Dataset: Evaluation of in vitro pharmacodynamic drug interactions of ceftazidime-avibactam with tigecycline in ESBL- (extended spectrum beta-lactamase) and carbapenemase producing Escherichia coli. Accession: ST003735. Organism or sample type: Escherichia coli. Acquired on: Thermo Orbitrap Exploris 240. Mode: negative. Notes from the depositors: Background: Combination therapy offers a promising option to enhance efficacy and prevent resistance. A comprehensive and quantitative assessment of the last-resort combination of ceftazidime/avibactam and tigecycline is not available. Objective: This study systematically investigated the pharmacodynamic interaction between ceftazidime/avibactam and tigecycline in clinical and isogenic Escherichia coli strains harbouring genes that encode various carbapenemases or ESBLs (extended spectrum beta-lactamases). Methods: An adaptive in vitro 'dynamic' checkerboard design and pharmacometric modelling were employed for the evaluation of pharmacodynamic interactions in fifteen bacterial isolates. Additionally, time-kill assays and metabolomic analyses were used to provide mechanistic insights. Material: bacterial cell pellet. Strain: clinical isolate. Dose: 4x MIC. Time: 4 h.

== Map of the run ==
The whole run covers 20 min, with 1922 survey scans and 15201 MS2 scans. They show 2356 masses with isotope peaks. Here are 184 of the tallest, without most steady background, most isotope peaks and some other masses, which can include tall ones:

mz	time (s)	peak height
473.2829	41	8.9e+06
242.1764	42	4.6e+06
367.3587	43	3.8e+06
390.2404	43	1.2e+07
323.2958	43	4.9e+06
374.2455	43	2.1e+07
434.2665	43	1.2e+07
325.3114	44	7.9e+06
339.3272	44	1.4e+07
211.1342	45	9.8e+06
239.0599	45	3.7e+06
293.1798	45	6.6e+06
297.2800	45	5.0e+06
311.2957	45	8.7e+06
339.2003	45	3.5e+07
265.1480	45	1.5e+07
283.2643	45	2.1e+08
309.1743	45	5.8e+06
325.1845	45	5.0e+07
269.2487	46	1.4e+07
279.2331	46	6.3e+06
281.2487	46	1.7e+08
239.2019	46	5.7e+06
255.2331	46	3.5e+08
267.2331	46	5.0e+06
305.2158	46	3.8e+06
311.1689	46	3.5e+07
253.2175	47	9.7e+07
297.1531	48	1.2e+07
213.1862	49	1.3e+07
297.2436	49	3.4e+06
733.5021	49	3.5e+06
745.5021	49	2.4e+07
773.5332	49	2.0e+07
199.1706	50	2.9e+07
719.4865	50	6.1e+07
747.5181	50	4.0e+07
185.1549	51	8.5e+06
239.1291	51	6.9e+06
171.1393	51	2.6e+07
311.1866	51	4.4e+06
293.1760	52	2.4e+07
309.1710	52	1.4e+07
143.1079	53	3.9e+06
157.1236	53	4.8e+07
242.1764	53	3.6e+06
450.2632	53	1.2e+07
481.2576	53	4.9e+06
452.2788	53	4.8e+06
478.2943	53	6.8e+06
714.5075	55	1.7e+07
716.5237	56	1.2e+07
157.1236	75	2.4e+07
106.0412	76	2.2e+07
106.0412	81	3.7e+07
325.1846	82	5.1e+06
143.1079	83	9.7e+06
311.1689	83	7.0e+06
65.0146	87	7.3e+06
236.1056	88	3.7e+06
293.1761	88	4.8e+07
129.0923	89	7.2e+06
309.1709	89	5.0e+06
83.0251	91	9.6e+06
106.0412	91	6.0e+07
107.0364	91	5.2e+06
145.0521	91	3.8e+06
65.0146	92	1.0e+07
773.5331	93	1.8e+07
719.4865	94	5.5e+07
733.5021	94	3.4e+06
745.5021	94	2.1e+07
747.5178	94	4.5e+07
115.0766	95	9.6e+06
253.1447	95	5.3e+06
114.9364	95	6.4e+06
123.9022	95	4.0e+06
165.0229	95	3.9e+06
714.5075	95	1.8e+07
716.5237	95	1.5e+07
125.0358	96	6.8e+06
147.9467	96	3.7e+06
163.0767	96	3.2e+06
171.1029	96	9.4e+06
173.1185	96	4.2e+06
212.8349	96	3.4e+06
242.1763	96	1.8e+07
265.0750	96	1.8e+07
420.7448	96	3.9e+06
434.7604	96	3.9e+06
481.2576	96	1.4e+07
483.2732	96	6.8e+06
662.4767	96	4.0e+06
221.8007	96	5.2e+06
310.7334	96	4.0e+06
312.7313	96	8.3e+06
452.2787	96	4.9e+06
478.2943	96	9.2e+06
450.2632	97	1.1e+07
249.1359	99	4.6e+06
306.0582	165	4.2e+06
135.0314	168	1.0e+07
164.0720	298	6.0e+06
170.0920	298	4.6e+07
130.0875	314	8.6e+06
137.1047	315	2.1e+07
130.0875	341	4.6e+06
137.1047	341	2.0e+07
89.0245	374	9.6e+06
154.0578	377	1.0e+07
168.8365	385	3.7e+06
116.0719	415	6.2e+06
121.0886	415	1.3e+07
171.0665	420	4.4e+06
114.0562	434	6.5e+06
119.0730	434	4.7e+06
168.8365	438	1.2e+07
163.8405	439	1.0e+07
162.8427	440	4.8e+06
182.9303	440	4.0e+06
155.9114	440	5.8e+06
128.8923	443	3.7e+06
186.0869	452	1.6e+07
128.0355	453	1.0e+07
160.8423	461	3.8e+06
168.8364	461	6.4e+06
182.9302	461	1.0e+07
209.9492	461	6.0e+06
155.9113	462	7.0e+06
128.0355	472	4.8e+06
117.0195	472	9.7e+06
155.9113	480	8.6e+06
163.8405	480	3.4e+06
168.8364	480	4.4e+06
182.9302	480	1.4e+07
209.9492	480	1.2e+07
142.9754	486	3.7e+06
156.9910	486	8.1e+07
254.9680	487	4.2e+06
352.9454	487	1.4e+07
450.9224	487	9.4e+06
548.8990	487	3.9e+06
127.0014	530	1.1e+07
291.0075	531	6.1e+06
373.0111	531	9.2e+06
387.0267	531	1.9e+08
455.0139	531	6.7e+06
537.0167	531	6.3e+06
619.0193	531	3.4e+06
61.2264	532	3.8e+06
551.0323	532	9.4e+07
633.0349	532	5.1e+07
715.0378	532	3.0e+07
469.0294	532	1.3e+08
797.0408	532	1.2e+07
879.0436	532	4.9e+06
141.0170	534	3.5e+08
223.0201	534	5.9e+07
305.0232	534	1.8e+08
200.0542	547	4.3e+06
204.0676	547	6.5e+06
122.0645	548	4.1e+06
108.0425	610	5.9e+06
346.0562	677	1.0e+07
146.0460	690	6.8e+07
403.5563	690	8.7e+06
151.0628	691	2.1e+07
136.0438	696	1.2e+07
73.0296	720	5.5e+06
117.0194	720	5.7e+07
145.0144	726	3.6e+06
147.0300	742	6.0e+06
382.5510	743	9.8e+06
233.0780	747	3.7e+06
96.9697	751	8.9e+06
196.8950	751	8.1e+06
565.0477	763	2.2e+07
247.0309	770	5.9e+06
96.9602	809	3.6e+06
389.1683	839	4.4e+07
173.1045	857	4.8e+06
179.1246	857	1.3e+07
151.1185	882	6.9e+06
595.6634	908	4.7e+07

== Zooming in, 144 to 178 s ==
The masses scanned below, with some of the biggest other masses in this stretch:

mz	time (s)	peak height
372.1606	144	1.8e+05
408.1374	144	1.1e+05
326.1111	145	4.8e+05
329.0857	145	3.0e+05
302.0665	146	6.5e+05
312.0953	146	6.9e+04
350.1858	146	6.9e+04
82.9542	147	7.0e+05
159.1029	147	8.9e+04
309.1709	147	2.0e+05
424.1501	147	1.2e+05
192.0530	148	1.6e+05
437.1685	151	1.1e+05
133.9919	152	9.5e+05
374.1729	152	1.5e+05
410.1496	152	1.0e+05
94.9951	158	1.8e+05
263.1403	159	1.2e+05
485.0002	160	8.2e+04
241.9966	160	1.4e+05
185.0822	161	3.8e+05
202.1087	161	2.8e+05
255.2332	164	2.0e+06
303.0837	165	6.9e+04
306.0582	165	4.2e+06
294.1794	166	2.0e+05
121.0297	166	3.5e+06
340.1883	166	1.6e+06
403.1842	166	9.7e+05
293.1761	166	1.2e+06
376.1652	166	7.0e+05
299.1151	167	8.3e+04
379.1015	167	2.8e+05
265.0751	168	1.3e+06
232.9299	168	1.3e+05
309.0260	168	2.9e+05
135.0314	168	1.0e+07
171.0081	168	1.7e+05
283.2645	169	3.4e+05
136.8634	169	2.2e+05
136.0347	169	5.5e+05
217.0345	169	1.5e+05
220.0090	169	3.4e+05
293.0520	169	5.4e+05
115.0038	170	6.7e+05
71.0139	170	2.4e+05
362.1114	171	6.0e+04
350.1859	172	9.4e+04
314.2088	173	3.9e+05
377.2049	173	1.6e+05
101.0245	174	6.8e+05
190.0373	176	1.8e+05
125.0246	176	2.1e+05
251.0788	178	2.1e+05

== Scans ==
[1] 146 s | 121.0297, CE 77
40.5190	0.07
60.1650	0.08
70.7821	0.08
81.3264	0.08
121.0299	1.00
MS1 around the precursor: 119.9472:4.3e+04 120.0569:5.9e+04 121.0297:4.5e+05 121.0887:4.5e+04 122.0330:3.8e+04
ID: The ion is C7H5O2-. This scan alone may not settle the call.

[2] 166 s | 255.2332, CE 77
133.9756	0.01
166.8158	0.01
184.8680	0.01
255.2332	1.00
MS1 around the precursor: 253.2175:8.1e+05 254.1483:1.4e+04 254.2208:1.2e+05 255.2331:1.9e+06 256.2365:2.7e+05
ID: The ion is C16H31O2-.

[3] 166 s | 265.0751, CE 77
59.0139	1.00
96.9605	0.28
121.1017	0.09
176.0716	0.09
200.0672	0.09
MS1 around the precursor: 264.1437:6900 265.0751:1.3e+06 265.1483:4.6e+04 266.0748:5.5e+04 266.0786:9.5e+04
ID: Ion formula probably C10H17O6S-. Estimated probability 0.80.
Peak assignments:
- 59.0139 = C2H3O2-
- 96.9605 = HO4S-
- 121.1017 = C9H13-

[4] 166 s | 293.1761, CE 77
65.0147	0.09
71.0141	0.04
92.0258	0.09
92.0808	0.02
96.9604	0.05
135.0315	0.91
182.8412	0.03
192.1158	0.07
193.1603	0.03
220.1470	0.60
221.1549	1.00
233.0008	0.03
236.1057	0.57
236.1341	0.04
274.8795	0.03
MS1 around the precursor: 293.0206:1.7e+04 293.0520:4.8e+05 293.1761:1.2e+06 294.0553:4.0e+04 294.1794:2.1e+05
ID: [M-H]- of C17H26O4; best candidate, uncertain: CC(C)(C)C1=CC(O)(CCC(=O)O)C=C(C(C)(C)C)C1=O. Estimated probability 0.54. Class: Prenol lipids.
Candidates for C17H26O4 [M-H]-, with the chance of each:
- CC(C)(C)C1=CC(O)(CCC(=O)O)C=C(C(C)(C)C)C1=O (0.54)
- 2-(3,5-ditert-butyl-4-hydroxyphenoxy)propanoic acid, CC(Oc1cc(C(C)(C)C)c(O)c(C(C)(C)C)c1)C(=O)O (0.14)
- other (0.32)
Peak assignments:
- 71.0141 = C3H3O2-
- 220.1470 = C14H20O2-•
- 221.1549 = C14H21O2- (C3H4O2 lost)
- 236.1057 = C13H16O4-•

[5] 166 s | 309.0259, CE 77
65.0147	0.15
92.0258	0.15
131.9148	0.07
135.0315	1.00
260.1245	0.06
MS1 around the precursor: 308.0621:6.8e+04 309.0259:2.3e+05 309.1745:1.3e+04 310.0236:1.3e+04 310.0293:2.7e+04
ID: Formula: undetermined. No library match.

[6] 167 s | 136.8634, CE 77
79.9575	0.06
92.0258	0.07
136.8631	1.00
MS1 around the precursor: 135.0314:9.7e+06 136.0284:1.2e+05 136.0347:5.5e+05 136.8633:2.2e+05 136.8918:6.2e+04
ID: Reads as inorganic or metal-containing ion. This scan alone may not settle the call. Estimated probability 0.77.

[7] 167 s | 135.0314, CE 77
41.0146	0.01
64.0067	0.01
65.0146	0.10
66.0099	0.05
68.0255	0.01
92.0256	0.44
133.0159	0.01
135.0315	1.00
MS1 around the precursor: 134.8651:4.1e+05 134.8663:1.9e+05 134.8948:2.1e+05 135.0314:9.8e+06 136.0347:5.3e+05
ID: The ion is C5H3N4O-. Estimated probability 1.00. Class: Imidazopyrimidines.
Peak assignments:
- 65.0146 = C3HN2- (C2H2N2O lost)
- 92.0256 = C4H2N3- (HNCO lost)
- 135.0315 = C5H3N4O- (precursor)

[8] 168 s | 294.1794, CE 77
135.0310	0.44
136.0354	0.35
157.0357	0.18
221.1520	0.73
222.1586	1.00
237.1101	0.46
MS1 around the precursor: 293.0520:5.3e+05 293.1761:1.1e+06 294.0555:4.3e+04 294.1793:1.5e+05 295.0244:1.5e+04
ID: The ion is C17H25O4-. The selected precursor is its M+1 isotope peak.

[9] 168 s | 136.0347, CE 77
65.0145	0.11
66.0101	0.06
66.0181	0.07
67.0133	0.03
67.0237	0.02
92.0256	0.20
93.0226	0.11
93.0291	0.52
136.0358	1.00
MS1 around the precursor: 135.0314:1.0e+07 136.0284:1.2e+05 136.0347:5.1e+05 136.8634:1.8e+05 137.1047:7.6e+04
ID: The ion is C5H3N4O-. The selected precursor is its M+1 isotope peak.

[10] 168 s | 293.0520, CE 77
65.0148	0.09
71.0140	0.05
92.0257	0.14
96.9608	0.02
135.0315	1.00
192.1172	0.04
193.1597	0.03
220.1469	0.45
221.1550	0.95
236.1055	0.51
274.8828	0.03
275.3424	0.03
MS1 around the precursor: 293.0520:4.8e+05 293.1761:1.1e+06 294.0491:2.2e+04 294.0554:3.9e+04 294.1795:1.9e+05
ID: Comes out with scan 7, and together they fit one molecule, C5H4N4O, as [M-H]- there and [2M+Na-2H]- here. Going by this scan only: Formula: undetermined. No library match. The spectrum may be mixed.

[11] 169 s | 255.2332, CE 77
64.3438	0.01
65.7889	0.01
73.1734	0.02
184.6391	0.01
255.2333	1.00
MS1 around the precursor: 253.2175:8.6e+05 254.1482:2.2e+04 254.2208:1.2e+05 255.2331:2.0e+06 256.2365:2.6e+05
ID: The ion is C16H31O2-. This scan alone may not settle the call.

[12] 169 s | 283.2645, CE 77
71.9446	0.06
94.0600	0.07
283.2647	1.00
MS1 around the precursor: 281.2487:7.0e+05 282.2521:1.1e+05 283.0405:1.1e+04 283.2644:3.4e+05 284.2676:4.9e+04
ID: The ion is C18H35O2-. This scan alone may not settle the call.

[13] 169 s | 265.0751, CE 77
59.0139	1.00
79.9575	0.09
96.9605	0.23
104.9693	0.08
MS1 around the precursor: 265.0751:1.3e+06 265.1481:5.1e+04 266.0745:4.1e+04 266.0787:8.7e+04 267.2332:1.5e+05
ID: C10H17O6S-; most likely C10H18O6S as [M-H]-. No structure assigned. This scan alone may not settle the call. Estimated probability 0.73.
Peak assignments:
- 59.0139 = C2H3O2-
- 96.9605 = HO4S-

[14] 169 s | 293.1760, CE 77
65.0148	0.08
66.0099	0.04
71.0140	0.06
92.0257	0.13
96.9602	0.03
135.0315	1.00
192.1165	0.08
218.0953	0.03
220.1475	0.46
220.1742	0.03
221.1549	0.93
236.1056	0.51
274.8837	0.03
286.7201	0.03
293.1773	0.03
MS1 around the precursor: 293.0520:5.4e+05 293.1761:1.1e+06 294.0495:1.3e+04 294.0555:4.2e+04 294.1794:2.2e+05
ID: The ion is C17H25O4-. Estimated probability 1.00. Class: Prenol lipids.
Peak assignments:
- 71.0140 = C3H3O2-
- 220.1475 = C14H20O2-•
- 221.1549 = C14H21O2- (C3H4O2 lost)
- 236.1056 = C13H16O4-•
- 293.1773 = C17H25O4- (precursor)

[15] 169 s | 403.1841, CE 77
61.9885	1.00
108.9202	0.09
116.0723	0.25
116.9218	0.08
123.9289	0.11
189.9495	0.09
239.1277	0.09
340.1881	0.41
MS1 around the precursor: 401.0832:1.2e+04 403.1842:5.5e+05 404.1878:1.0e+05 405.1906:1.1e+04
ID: Ranked ion formulas (unconfirmed): C16H27N4O8- 0.27. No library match.

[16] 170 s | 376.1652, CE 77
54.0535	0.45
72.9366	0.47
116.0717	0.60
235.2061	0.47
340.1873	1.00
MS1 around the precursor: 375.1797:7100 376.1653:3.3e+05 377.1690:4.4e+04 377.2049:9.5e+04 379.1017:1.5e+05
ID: C16H27ClN3O5-; most likely C16H27N3O5 as [M+Cl]-. No structure assigned. This ion alone may not settle the call. Estimated probability 0.72.
Peak assignments:
- 116.0717 = C5H10NO2-
- 235.2061 = C14H25N3-•
- 340.1873 = C16H26N3O5- (HCl lost)

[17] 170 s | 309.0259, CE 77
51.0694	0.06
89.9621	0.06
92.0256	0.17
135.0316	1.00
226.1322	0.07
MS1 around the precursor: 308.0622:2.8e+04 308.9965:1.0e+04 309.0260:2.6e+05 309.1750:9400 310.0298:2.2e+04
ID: Formula: undetermined. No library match.

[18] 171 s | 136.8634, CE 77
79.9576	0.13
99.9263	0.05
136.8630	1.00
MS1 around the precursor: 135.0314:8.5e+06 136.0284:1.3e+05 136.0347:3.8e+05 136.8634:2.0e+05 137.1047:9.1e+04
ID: Reads as inorganic or metal-containing ion. This scan alone may not settle the call. Estimated probability 0.78. The spectrum may be mixed.

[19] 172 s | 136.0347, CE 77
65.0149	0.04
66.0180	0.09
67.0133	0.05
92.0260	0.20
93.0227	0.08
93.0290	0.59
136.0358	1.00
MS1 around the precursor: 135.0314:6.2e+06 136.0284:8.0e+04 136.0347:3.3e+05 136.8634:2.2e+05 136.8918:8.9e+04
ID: The ion is C5H3N4O-. The selected precursor is its M+1 isotope peak.

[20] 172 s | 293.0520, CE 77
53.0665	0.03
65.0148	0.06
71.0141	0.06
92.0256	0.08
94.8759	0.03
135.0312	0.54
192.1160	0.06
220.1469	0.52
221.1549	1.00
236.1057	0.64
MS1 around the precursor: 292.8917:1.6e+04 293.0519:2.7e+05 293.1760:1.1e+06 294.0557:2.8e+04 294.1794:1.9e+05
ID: Comes out with scan 7, and the two masses fit one molecule, C5H4N4O, as [M-H]- there and [2M+Na-2H]- here. From this scan alone: Formula: undetermined. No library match. The spectrum may be mixed.

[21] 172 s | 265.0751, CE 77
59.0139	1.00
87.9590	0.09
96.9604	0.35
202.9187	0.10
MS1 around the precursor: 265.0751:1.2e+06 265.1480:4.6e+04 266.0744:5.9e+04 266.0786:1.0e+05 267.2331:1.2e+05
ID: Ion formula probably C10H17O6S-. Estimated probability 0.83.
Peak assignments:
- 59.0139 = C2H3O2-
- 96.9604 = HO4S-

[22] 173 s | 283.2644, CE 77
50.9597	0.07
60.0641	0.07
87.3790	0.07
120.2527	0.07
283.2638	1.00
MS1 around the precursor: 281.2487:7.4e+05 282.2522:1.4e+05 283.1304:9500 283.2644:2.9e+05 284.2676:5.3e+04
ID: The ion is C18H35O2-. This scan alone may not settle the call.

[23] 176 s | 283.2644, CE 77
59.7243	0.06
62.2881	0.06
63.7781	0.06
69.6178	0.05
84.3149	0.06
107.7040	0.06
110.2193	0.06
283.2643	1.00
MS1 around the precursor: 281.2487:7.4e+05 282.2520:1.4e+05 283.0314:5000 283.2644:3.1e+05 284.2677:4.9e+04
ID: Ion formula probably C18H35O2-. This scan alone may not settle the call.

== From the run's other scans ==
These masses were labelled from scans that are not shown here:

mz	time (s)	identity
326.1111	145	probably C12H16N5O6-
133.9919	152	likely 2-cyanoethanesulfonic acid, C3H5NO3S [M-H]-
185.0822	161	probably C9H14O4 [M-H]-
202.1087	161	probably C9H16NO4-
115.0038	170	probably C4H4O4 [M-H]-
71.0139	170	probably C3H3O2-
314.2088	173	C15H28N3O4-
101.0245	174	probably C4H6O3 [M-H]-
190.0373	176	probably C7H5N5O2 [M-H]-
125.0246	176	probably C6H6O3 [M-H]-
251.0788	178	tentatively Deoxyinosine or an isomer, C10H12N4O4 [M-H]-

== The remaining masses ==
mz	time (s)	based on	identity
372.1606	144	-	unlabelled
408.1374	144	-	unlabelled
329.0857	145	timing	probably [M+NO3]- of the molecule that gives 326.1111 (C10H13N5O4)
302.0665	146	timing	probably [M+Cl]- of the molecule that gives 326.1111 (C10H13N5O4)
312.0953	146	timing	probably [M+HCOO]- of the molecule that gives 326.1111 (C10H13N5O4)
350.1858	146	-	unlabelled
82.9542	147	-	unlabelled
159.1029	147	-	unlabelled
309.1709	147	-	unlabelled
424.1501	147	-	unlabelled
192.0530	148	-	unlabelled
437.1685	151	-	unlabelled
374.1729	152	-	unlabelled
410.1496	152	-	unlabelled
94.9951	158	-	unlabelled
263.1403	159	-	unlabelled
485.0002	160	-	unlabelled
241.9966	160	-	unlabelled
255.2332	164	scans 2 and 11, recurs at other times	probably C16H31O2- (perhaps background, or a peak's tail)
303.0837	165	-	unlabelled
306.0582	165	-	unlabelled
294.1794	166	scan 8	perhaps an isotope peak of C17H25O4-
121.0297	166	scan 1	probably C7H5O2-
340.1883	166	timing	probably [M-H]- of the molecule that gives 376.1652 (C16H27N3O5)
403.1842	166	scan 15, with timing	probably [M+NO3]- of the molecule that gives 376.1652 (C16H27N3O5)
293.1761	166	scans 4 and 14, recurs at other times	tentatively CC(C)(C)C1=CC(O)(CCC(=O)O)C=C(C(C)(C)C)C1=O, C17H26O4 [M-H]-, usually a lab contaminant (perhaps background, or a peak's tail)
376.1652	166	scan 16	probably C16H27N3O5 [M+Cl]-
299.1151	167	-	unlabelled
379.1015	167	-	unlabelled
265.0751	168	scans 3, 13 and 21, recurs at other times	probably C10H18O6S [M-H]- (perhaps background, or a peak's tail)
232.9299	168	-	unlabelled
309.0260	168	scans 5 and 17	unlabelled
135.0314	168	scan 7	C5H3N4O-, which with 171.0081, 217.0345 and 293.0520 fits [M-H]- of C5H4N4O
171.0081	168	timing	probably [M+Cl]- of the molecule that gives 135.0314 (C5H4N4O)
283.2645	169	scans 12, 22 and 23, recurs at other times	probably C18H35O2- (perhaps background, or a peak's tail)
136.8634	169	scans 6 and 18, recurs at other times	probably an inorganic or metal-containing ion (perhaps background, or a peak's tail)
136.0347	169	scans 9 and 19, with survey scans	probably an isotope peak of 135.0314
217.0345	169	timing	probably [M-H+CH3COONa]- of the molecule that gives 135.0314 (C5H4N4O)
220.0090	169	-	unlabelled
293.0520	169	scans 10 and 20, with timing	probably [2M+Na-2H]- of the molecule that gives 135.0314 (C5H4N4O)
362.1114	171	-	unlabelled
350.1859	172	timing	probably [M+Cl]- of the molecule that gives 314.2088 (C15H29N3O4)
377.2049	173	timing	probably [M+NO3]- of the molecule that gives 314.2088 (C15H29N3O4)

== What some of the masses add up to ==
- At 145 s, 4 masses probably come from one molecule, C10H13N5O4: 326.1111 [M+CH3COO]-, 312.0953 [M+HCOO]-, 302.0665 [M+Cl]- and 329.0857 [M+NO3]-.
- At 166 s, 3 masses probably come from one molecule, C16H27N3O5: 376.1652 [M+Cl]-, 340.1883 [M-H]- and 403.1842 [M+NO3]-.
- At 168 s, 4 masses probably come from one molecule, C5H4N4O: 135.0314 [M-H]-, 171.0081 [M+Cl]-, 217.0345 [M-H+CH3COONa]- and 293.0520 [2M+Na-2H]-.
- At 173 s, 3 masses probably come from one molecule, C15H29N3O4: 314.2088 [M-H]-, 350.1859 [M+Cl]- and 377.2049 [M+NO3]-.